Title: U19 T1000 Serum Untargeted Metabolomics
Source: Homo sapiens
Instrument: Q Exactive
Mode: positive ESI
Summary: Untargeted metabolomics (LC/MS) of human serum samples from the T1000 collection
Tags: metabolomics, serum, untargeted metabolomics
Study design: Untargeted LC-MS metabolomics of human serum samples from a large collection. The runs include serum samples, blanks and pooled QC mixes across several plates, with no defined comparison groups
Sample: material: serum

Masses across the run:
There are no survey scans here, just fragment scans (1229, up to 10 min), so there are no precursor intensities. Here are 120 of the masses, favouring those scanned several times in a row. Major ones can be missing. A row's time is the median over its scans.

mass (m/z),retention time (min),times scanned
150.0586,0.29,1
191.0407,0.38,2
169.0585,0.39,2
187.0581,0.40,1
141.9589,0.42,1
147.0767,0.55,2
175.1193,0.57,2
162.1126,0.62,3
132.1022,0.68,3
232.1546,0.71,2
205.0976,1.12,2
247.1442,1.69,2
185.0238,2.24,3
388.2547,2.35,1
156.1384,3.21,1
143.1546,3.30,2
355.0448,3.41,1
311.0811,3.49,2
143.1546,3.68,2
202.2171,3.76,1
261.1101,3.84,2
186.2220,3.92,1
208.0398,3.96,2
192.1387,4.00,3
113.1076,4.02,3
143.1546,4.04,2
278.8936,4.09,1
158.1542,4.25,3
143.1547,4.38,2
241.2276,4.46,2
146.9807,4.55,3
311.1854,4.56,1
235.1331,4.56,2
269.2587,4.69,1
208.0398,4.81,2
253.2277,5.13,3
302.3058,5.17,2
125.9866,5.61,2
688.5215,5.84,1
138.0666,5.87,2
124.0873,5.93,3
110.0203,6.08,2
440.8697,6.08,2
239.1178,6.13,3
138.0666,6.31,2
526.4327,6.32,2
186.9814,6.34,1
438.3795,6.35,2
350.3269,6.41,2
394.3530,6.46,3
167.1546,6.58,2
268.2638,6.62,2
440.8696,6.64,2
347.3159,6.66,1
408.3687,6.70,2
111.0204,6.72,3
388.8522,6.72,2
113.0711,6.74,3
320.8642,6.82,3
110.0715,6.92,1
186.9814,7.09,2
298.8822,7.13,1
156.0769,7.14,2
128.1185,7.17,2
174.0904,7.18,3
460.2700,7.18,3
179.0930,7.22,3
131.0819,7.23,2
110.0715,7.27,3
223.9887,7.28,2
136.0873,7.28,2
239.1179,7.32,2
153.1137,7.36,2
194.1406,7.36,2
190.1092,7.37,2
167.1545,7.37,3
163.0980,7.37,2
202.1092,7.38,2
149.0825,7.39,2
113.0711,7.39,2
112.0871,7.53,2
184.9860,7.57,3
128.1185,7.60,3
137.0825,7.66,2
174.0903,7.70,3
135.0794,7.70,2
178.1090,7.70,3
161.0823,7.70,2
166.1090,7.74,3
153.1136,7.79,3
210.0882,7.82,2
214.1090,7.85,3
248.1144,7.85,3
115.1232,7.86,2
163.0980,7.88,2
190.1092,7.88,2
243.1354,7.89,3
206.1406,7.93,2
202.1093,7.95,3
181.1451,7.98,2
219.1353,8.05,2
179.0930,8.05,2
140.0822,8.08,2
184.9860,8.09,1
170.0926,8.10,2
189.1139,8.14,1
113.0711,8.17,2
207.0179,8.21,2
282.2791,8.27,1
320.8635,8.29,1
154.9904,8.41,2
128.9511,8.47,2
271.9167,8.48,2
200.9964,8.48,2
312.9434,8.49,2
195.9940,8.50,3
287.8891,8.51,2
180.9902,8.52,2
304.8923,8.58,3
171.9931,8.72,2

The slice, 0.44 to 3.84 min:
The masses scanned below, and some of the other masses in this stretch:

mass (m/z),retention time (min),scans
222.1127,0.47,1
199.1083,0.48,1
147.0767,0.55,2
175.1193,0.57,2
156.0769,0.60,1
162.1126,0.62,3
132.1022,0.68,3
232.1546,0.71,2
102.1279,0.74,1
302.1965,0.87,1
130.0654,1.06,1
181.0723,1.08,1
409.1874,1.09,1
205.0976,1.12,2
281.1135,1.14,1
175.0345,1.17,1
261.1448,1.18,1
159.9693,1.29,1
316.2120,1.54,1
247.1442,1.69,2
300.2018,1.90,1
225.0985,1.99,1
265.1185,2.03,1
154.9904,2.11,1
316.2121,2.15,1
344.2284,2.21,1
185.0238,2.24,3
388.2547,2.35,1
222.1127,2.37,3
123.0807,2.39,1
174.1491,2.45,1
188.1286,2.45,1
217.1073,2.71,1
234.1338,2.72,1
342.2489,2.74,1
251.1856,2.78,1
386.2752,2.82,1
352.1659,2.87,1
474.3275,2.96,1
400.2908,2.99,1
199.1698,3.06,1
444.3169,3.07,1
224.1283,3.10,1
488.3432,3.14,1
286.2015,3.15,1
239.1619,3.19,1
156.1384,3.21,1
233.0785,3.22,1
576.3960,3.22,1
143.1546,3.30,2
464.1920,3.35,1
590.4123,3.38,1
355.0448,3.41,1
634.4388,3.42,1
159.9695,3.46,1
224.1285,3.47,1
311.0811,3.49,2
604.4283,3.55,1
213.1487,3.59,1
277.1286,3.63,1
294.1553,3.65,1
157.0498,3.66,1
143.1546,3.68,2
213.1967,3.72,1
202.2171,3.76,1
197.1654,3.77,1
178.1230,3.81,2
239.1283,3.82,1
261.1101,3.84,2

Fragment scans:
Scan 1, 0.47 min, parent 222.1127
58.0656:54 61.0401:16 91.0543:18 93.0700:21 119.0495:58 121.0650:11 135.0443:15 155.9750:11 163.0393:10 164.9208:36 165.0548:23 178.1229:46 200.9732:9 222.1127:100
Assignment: Composition C12H16NO3+; not identified further.
Peaks:
58.0656 = C3H8N+
91.0543 = C7H7+
93.0700 = C7H9+
119.0495 = C8H7O+
121.0650 = C8H9O+
135.0443 = C8H7O2+ loss of C4H9NO
163.0393 = C9H7O3+ loss of C3H9N
165.0548 = C9H9O3+ loss of C3H7N
178.1229 = C11H16NO+ loss of CO2
222.1127 = C12H16NO3+ precursor

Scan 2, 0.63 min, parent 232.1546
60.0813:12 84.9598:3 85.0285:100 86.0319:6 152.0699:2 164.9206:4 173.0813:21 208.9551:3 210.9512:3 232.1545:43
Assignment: acylcarnitine; CAR 4:0; C11H21NO4; [M+H]+.
Peaks:
60.0813 = C3H10N+
85.0285 = C4H5O2+
173.0813 = C8H13O4+ loss of C3H9N
232.1545 = C11H22NO4+ precursor

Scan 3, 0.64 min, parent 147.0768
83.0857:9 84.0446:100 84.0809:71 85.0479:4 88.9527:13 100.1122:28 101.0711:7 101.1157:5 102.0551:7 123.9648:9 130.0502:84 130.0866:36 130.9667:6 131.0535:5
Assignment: [M+H]+ of C5H10N2O3: Glutamine, NC(=O)CCC(N)C(=O)O. Likely class: Carboxylic acids and derivatives.
Ranked candidates for C5H10N2O3 [M+H]+:
95% Glutamine, NC(=O)CCC(N)C(=O)O
5% not listed
Peaks:
84.0446 = C4H6NO+ loss of CH5NO2
101.0711 = C4H9N2O+ loss of CH2O2
102.0551 = C4H8NO2+ loss of CH3NO
130.0502 = C5H8NO3+ loss of NH3

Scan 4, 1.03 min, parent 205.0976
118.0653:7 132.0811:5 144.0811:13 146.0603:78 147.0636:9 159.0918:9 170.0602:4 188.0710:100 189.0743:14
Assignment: [M+H]+, C11H12N2O2, NC(Cc1c[nH]c2ccccc12)C(=O)O, Tryptophan [level 2] Could also be O=C(O)CNCc1c[nH]c2ccccc12.
Peaks:
118.0653 = C8H8N+ loss of C3H5NO2
132.0811 = C9H10N+ loss of C2H3NO2
144.0811 = C10H10N+ loss of CH3NO2
146.0603 = C9H8NO+ loss of C2H5NO
159.0918 = C10H11N2+ loss of CH2O2
170.0602 = C11H8NO+ loss of H2O + NH3
188.0710 = C11H10NO2+ loss of NH3

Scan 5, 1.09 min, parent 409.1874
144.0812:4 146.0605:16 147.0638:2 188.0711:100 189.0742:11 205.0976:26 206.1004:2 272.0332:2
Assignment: Elutes with scan 4, and the two masses fit one molecule, C11H12N2O2, as [M+H]+ there and [2M+H]+ here. The ion is then C22H25N4O4+.
Peaks:
144.0812 = C10H10N+
146.0605 = C9H8NO+
188.0711 = C11H10NO2+
205.0976 = C11H13N2O2+

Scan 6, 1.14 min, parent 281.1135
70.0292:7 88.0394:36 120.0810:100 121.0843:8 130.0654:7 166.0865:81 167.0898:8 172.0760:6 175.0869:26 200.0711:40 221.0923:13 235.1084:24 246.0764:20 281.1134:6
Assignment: Putatively Asp-Phe (C13H16N2O5, [M+H]+): NC(CC(=O)O)C(=O)NC(Cc1ccccc1)C(=O)O. (Organic acids and derivatives > Carboxylic acids and derivatives).
Peaks:
70.0292 = C3H4NO+
88.0394 = C3H6NO2+
120.0810 = C8H10N+ phenylalanine immonium
130.0654 = C9H8N+
166.0865 = C9H12NO2+
172.0760 = C11H10NO+
175.0869 = C10H11N2O+
200.0711 = C12H10NO2+
221.0923 = C11H13N2O3+ loss of C2H4O2
235.1084 = C12H15N2O3+ loss of CH2O2
246.0764 = C13H12NO4+ loss of H2O + NH3
281.1134 = C13H17N2O5+ precursor

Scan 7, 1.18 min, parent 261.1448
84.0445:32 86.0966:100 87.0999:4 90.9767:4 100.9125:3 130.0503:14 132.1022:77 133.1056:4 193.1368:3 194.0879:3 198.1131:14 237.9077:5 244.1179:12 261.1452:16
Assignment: Level 2: gamma-Glutamylleucine | C11H20N2O5 | [M+H]+ | CC(C)CC(NC(=O)CCC(N)C(=O)O)C(=O)O Regioisomers cannot be ruled out by MS2. Belongs to Organic acids and derivatives > Carboxylic acids and derivatives.
Peaks:
84.0445 = C4H6NO+
86.0966 = C5H12N+
130.0503 = C5H8NO3+
132.1022 = C6H14NO2+
198.1131 = C10H16NO3+ loss of CH5NO2
244.1179 = C11H18NO5+ loss of NH3
261.1452 = C11H21N2O5+ precursor

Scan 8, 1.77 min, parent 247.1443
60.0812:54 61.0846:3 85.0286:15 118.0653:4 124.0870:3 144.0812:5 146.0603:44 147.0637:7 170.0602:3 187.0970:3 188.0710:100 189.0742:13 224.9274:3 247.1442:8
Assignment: C14H18N2O2, seen as [M+H]+. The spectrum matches Hypaphorine, C[N+](C)(C)C(Cc1c[nH]c2ccccc12)C(=O)[O-] (MSI level 2). Regioisomers cannot be ruled out by MS2. Class: Organic acids and derivatives > Carboxylic acids and derivatives.
Peaks:
60.0812 = C3H10N+ protonated trimethylamine
118.0653 = C8H8N+
144.0812 = C10H10N+
146.0603 = C9H8NO+
170.0602 = C11H8NO+
188.0710 = C11H10NO2+ loss of C3H9N
247.1442 = C14H19N2O2+ precursor

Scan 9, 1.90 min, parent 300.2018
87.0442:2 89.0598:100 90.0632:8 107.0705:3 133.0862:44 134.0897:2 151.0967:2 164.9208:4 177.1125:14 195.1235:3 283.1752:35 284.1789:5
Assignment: [M+NH4]+ of C12H26O7: Hexaethylene glycol, OCCOCCOCCOCCOCCOCCO.
Ranked candidates for C12H26O7 [M+NH4]+:
93% Hexaethylene glycol, OCCOCCOCCOCCOCCOCCO
7% not listed
Peaks:
89.0598 = C4H9O2+
133.0862 = C6H13O3+
283.1752 = C12H27O7+ loss of NH3

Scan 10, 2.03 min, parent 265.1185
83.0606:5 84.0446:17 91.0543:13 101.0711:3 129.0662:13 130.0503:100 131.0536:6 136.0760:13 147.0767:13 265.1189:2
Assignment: [M+H]+ of Phenylacetylglutamine (C13H16N2O4); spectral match. NC(=O)CCC(NC(=O)Cc1ccccc1)C(=O)O.
Peaks:
83.0606 = C4H7N2+
84.0446 = C4H6NO+
91.0543 = C7H7+ benzyl/tropylium
101.0711 = C4H9N2O+
129.0662 = C5H9N2O2+
130.0503 = C5H8NO3+
136.0760 = C8H10NO+
147.0767 = C5H11N2O3+
265.1189 = C13H17N2O4+ precursor

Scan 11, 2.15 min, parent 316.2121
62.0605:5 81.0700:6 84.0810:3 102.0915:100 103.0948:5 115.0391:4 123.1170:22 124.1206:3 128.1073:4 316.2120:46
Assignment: Ion C16H30NO5+, likely [M+H]+ of C16H29NO5; structure open. Likely class: Fatty Acyls.
Ranked candidates for C16H29NO5 [M+H]+:
11% COC(=O)CCC(=O)OCCN1C(C)(C)CC(O)CC1(C)C
3% CC1(C)CC(OC(=O)CCCC(=O)O)CC(C)(C)N1CCO (in silico)
3% COC(=O)CCC(=O)OC1CC(C)(C)N(CCO)C(C)(C)C1 (in silico)
83% not listed
Peaks:
62.0605 = C2H8NO+
81.0700 = C6H9+
102.0915 = C5H12NO+
123.1170 = C9H15+
316.2120 = C16H30NO5+ precursor

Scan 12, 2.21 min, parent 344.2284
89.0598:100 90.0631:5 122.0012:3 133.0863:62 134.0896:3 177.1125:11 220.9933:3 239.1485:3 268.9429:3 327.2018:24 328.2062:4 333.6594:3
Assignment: [M+NH4]+ of C14H30O8: heptaethylene glycol, OCCOCCOCCOCCOCCOCCOCCO. Likely class: Organooxygen compounds.
Ranked candidates for C14H30O8 [M+NH4]+:
96% heptaethylene glycol, OCCOCCOCCOCCOCCOCCOCCO
4% not listed
Peaks:
89.0598 = C4H9O2+
133.0863 = C6H13O3+
177.1125 = C8H17O4+
327.2018 = C14H31O8+ loss of NH3

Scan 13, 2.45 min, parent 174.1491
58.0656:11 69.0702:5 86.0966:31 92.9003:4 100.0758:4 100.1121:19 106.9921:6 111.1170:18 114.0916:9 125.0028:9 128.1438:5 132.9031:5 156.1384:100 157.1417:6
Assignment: Ion C9H20NO2+, likely [M+H]+ of C9H19NO2; structure open.
Peaks:
58.0656 = C3H8N+
69.0702 = C5H9+
86.0966 = C5H12N+ loss of C4H8O2
100.1121 = C6H14N+ loss of C3H6O2
111.1170 = C8H15+ loss of CH5NO2
114.0916 = C6H12NO+ loss of C3H8O
128.1438 = C8H18N+ loss of CH2O2
156.1384 = C9H18NO+ loss of H2O

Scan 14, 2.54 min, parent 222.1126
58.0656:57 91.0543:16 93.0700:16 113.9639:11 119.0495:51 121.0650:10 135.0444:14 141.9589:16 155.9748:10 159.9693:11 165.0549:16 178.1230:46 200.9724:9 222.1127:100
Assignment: Composition C12H16NO3+; not identified further.
Peaks:
58.0656 = C3H8N+
91.0543 = C7H7+
93.0700 = C7H9+
119.0495 = C8H7O+
121.0650 = C8H9O+
135.0444 = C8H7O2+ loss of C4H9NO
165.0549 = C9H9O3+ loss of C3H7N
178.1230 = C11H16NO+ loss of CO2
222.1127 = C12H16NO3+ precursor

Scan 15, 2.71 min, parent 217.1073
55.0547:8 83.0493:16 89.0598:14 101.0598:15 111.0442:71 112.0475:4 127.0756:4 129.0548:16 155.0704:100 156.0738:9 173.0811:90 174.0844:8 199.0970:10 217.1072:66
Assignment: Composition C10H17O5+; not identified further.
Peaks:
55.0547 = C4H7+
83.0493 = C5H7O+
89.0598 = C4H9O2+
101.0598 = C5H9O2+
111.0442 = C6H7O2+
127.0756 = C7H11O2+ loss of C3H6O3
129.0548 = C6H9O3+ loss of C4H8O2
155.0704 = C8H11O3+ loss of C2H6O2
173.0811 = C8H13O4+ loss of C2H4O
199.0970 = C10H15O4+ loss of H2O
217.1072 = C10H17O5+ precursor

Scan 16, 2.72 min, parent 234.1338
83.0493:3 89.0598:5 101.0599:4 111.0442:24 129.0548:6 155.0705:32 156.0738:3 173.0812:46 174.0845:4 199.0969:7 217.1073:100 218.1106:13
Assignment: Composition C10H20NO5+; not identified further.
Peaks:
89.0598 = C4H9O2+
101.0599 = C5H9O2+
111.0442 = C6H7O2+
129.0548 = C6H9O3+
155.0705 = C8H11O3+
173.0812 = C8H13O4+ loss of C2H7NO
199.0969 = C10H15O4+ loss of H2O + NH3
217.1073 = C10H17O5+ loss of NH3

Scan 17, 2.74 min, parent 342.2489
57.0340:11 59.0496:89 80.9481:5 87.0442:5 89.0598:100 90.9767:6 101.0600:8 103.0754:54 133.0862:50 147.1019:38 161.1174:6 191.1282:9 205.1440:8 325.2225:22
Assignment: Ion C15H36NO7+, likely [M+NH4]+ of C15H32O7; structure open.
Ranked candidates for C15H32O7 [M+NH4]+:
11% CCOCCOCCOCCOCCOCCOCCOC
8% COCCOCCCOCCOCCOCCOCCOC (in silico)
3% OCCCOCCCOCCCOCCOCCOCCO (in silico)
78% not listed
Peaks:
57.0340 = C3H5O+
59.0496 = C3H7O+
87.0442 = C4H7O2+
89.0598 = C4H9O2+
101.0600 = C5H9O2+
103.0754 = C5H11O2+
133.0862 = C6H13O3+
147.1019 = C7H15O3+
161.1174 = C8H17O3+
325.2225 = C15H33O7+ loss of NH3

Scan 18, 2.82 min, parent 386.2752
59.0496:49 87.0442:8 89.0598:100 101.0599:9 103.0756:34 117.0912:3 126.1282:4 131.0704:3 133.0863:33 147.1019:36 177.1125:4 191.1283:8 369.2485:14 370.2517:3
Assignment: Ion C17H40NO8+, likely [M+NH4]+ of C17H36O8; structure open. Likely class: Organooxygen compounds.
Peaks:
59.0496 = C3H7O+
87.0442 = C4H7O2+
89.0598 = C4H9O2+
101.0599 = C5H9O2+
103.0756 = C5H11O2+
133.0863 = C6H13O3+
147.1019 = C7H15O3+
191.1283 = C9H19O4+
369.2485 = C17H37O8+ loss of NH3

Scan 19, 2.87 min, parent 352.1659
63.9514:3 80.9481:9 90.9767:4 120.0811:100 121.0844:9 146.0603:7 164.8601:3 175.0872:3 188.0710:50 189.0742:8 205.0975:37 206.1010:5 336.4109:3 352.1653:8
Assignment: [M+H]+ of H-phe-trp-oh (C20H21N3O3); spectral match. NC(Cc1ccccc1)C(=O)NC(Cc1c[nH]c2ccccc12)C(=O)O. Compound class: Carboxylic acids and derivatives.
Peaks:
120.0811 = C8H10N+ phenylalanine immonium
146.0603 = C9H8NO+
175.0872 = C10H11N2O+
188.0710 = C11H10NO2+
205.0975 = C11H13N2O2+
352.1653 = C20H22N3O3+ precursor

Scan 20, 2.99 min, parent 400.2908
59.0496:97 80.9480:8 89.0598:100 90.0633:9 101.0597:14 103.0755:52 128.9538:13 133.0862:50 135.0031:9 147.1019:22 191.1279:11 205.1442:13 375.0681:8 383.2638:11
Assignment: Ion C18H42NO8+, likely [M+NH4]+ of C18H38O8; structure open. Likely class: Organooxygen compounds.
Peaks:
59.0496 = C3H7O+
89.0598 = C4H9O2+
101.0597 = C5H9O2+
103.0755 = C5H11O2+
133.0862 = C6H13O3+
147.1019 = C7H15O3+
191.1279 = C9H19O4+
205.1442 = C10H21O4+
383.2638 = C18H39O8+ loss of NH3

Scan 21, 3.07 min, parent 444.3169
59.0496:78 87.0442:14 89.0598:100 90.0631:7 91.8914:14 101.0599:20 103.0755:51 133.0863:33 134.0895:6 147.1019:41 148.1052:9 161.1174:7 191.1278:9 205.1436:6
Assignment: Ion C20H46NO9+, likely [M+NH4]+ of C20H42O9; structure open. Likely class: Organooxygen compounds.
Peaks:
59.0496 = C3H7O+
87.0442 = C4H7O2+
89.0598 = C4H9O2+
101.0599 = C5H9O2+
103.0755 = C5H11O2+
133.0863 = C6H13O3+
147.1019 = C7H15O3+
161.1174 = C8H17O3+
191.1278 = C9H19O4+
205.1436 = C10H21O4+

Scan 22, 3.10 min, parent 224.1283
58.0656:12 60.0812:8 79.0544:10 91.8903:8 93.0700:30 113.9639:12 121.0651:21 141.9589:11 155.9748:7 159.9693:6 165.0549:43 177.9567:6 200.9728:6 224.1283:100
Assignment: Composition C12H18NO3+; not identified further.
Peaks:
58.0656 = C3H8N+
60.0812 = C3H10N+
79.0544 = C6H7+
93.0700 = C7H9+
121.0651 = C8H9O+
165.0549 = C9H9O3+ loss of C3H9N
224.1283 = C12H18NO3+ precursor

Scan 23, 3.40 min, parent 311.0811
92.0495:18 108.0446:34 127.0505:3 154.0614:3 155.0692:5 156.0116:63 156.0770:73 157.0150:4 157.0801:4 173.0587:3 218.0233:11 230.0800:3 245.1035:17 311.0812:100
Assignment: Level 2: Sulfadimethoxine | C12H14N4O4S | [M+H]+ | COc1cc(NS(=O)(=O)c2ccc(N)cc2)nc(OC)n1 The spectrum does not separate it from Sulfadoxine (COc1ncnc(NS(=O)(=O)c2ccc(N)cc2)c1OC). Belongs to Benzenoids > Benzene and substituted derivatives.
Peaks:
92.0495 = C6H6N+
108.0446 = C6H6NO+
127.0505 = C5H7N2O2+
154.0614 = C6H8N3O2+
156.0116 = C6H6NO2S+
156.0770 = C6H10N3O2+
218.0233 = C6H8N3O4S+ loss of C6H7N
245.1035 = C12H13N4O2+ loss of H2O2S
311.0812 = C12H15N4O4S+ precursor

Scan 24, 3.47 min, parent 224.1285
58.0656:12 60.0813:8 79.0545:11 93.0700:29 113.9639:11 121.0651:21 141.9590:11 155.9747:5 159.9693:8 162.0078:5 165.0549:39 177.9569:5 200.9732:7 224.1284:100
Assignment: Composition C12H18NO3+; not identified further.
Peaks:
58.0656 = C3H8N+
60.0813 = C3H10N+
79.0545 = C6H7+
93.0700 = C7H9+
121.0651 = C8H9O+
165.0549 = C9H9O3+ loss of C3H9N
224.1284 = C12H18NO3+ precursor

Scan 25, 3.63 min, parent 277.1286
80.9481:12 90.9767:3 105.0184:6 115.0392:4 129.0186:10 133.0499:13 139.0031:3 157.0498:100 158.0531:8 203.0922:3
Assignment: [M+H]+, C12H20O7, CCOC(=O)CC(O)(CC(=O)OCC)C(=O)OCC, Triethyl citrate [level 2] No standard was run, so an isomer is possible. Class: Organic acids and derivatives > Carboxylic acids and derivatives.
Peaks:
105.0184 = C3H5O4+
115.0392 = C5H7O3+
129.0186 = C5H5O4+
133.0499 = C5H9O4+
157.0498 = C7H9O4+
203.0922 = C9H15O5+ loss of C3H6O2

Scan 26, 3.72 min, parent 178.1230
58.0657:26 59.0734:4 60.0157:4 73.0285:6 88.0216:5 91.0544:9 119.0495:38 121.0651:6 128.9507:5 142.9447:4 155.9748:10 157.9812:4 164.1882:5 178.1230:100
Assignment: Composition C11H16NO+; not identified further.
Ranked candidates for C11H16NO [M]+:
40% trimethyl(phenacyl)azanium, C[N+](C)(C)CC(=O)c1ccccc1
14% (2-formylphenyl)methyl-trimethylazanium, C[N+](C)(C)Cc1ccccc1C=O
10% (3-formylphenyl)methyl-trimethylazanium, C[N+](C)(C)Cc1cccc(C=O)c1
3% (4-formylphenyl)methyl-trimethylazanium, C[N+](C)(C)Cc1ccc(C=O)cc1
33% not listed
Peaks:
58.0657 = C3H8N+
91.0544 = C7H7+ loss of C4H9NO
119.0495 = C8H7O+ loss of C3H9N
121.0651 = C8H9O+ loss of C3H7N
178.1230 = C11H16NO+ precursor

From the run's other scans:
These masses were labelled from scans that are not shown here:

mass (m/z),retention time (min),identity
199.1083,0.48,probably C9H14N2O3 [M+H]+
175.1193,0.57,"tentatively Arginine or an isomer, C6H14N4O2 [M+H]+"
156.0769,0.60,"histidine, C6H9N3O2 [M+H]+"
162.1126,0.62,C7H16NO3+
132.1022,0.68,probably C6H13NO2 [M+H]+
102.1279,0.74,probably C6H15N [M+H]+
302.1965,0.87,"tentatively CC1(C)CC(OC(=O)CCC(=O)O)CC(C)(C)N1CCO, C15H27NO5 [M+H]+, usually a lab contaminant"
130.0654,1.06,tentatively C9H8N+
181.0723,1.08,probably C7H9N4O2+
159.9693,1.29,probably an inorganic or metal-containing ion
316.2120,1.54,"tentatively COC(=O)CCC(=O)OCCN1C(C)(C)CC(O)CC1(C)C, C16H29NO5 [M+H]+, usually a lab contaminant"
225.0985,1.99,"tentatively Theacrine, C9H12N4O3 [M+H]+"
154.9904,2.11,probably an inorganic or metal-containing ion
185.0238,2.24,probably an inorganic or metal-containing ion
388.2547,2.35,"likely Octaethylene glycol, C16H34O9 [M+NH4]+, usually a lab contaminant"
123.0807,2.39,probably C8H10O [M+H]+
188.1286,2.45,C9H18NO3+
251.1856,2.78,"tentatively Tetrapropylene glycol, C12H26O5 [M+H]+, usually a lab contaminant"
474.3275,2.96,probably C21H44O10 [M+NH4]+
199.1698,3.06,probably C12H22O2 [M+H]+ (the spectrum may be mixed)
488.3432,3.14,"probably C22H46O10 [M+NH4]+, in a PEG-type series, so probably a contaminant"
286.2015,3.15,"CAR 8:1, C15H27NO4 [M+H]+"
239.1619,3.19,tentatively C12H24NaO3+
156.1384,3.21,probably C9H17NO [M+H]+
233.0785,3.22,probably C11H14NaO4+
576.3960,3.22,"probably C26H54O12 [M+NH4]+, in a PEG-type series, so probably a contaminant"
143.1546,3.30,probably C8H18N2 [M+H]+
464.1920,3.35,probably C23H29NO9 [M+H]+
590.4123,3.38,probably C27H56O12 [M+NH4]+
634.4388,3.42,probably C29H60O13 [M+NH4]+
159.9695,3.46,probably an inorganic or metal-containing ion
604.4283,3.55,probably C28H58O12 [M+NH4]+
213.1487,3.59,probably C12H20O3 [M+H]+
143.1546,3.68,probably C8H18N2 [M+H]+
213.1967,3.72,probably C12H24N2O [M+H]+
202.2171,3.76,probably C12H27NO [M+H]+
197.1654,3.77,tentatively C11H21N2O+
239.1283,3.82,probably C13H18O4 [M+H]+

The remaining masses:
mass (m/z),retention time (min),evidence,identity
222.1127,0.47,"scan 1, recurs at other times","C12H16NO3+ (perhaps background, or a peak's tail)"
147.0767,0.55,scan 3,"Glutamine, C5H10N2O3 [M+H]+"
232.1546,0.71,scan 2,"CAR 4:0, C11H21NO4 [M+H]+"
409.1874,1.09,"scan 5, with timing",probably [2M+H]+ of the molecule that gives 205.0976 (putatively Tryptophan or an isomer)
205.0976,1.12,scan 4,"putatively Tryptophan or an isomer, C11H12N2O2 [M+H]+"
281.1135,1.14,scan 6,"putatively Asp-Phe, C13H16N2O5 [M+H]+"
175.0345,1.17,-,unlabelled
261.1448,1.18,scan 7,"putatively gamma-Glutamylleucine or an isomer, C11H20N2O5 [M+H]+"
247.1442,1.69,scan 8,"putatively Hypaphorine, C14H18N2O2 [M+H]+"
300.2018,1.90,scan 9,"Hexaethylene glycol, C12H26O7 [M+NH4]+, usually a lab contaminant"
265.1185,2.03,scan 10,"putatively Phenylacetylglutamine, C13H16N2O4 [M+H]+"
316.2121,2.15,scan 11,probably C16H29NO5 [M+H]+
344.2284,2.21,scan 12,"heptaethylene glycol, C14H30O8 [M+NH4]+, usually a lab contaminant"
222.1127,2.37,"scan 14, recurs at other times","C12H16NO3+ (perhaps background, or a peak's tail)"
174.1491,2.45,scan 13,probably C9H19NO2 [M+H]+
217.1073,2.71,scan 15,C10H17O5+
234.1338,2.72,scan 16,C10H20NO5+
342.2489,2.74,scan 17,probably C15H32O7 [M+NH4]+
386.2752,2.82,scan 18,probably C17H36O8 [M+NH4]+
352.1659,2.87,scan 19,"putatively H-phe-trp-oh, C20H21N3O3 [M+H]+"
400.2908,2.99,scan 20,"probably C18H38O8 [M+NH4]+, in a PEG-type series, so probably a contaminant"
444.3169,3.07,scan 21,"probably C20H42O9 [M+NH4]+, in a PEG-type series, so probably a contaminant"
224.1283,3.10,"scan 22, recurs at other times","C12H18NO3+ (perhaps background, or a peak's tail)"
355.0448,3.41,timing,"probably [M+2Na-H]+ of the molecule that gives 311.0811 (putatively Sulfadimethoxine or an isomer), often an added standard"
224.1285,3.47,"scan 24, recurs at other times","C12H18NO3+ (perhaps background, or a peak's tail)"
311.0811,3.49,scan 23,"putatively Sulfadimethoxine or an isomer, C12H14N4O4S [M+H]+, often an added standard"
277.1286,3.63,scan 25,"putatively Triethyl citrate, C12H20O7 [M+H]+, usually a lab contaminant"
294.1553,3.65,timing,"probably [M+NH4]+ of the molecule that gives 277.1286 (putatively Triethyl citrate), usually a lab contaminant"
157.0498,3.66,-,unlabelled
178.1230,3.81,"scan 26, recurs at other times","C11H16NO+ (perhaps background, or a peak's tail)"
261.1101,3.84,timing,probably [M+Na]+ of the molecule that gives 239.1283 (C13H18O4)

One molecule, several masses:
- At 1.12 min, 2 masses probably come from one molecule, putatively Tryptophan or an isomer (C11H12N2O2): 205.0976 [M+H]+ and 409.1874 [2M+H]+.
- At 3.49 min, 2 masses probably come from one molecule, putatively Sulfadimethoxine or an isomer (C12H14N4O4S), often an added standard: 311.0811 [M+H]+ and 355.0448 [M+2Na-H]+.
- At 3.63 min, 2 masses probably come from one molecule, putatively Triethyl citrate (C12H20O7), usually a lab contaminant: 277.1286 [M+H]+ and 294.1553 [M+NH4]+.
- At 3.82 min, 2 masses probably come from one molecule, C13H18O4: 239.1283 [M+H]+ and 261.1101 [M+Na]+.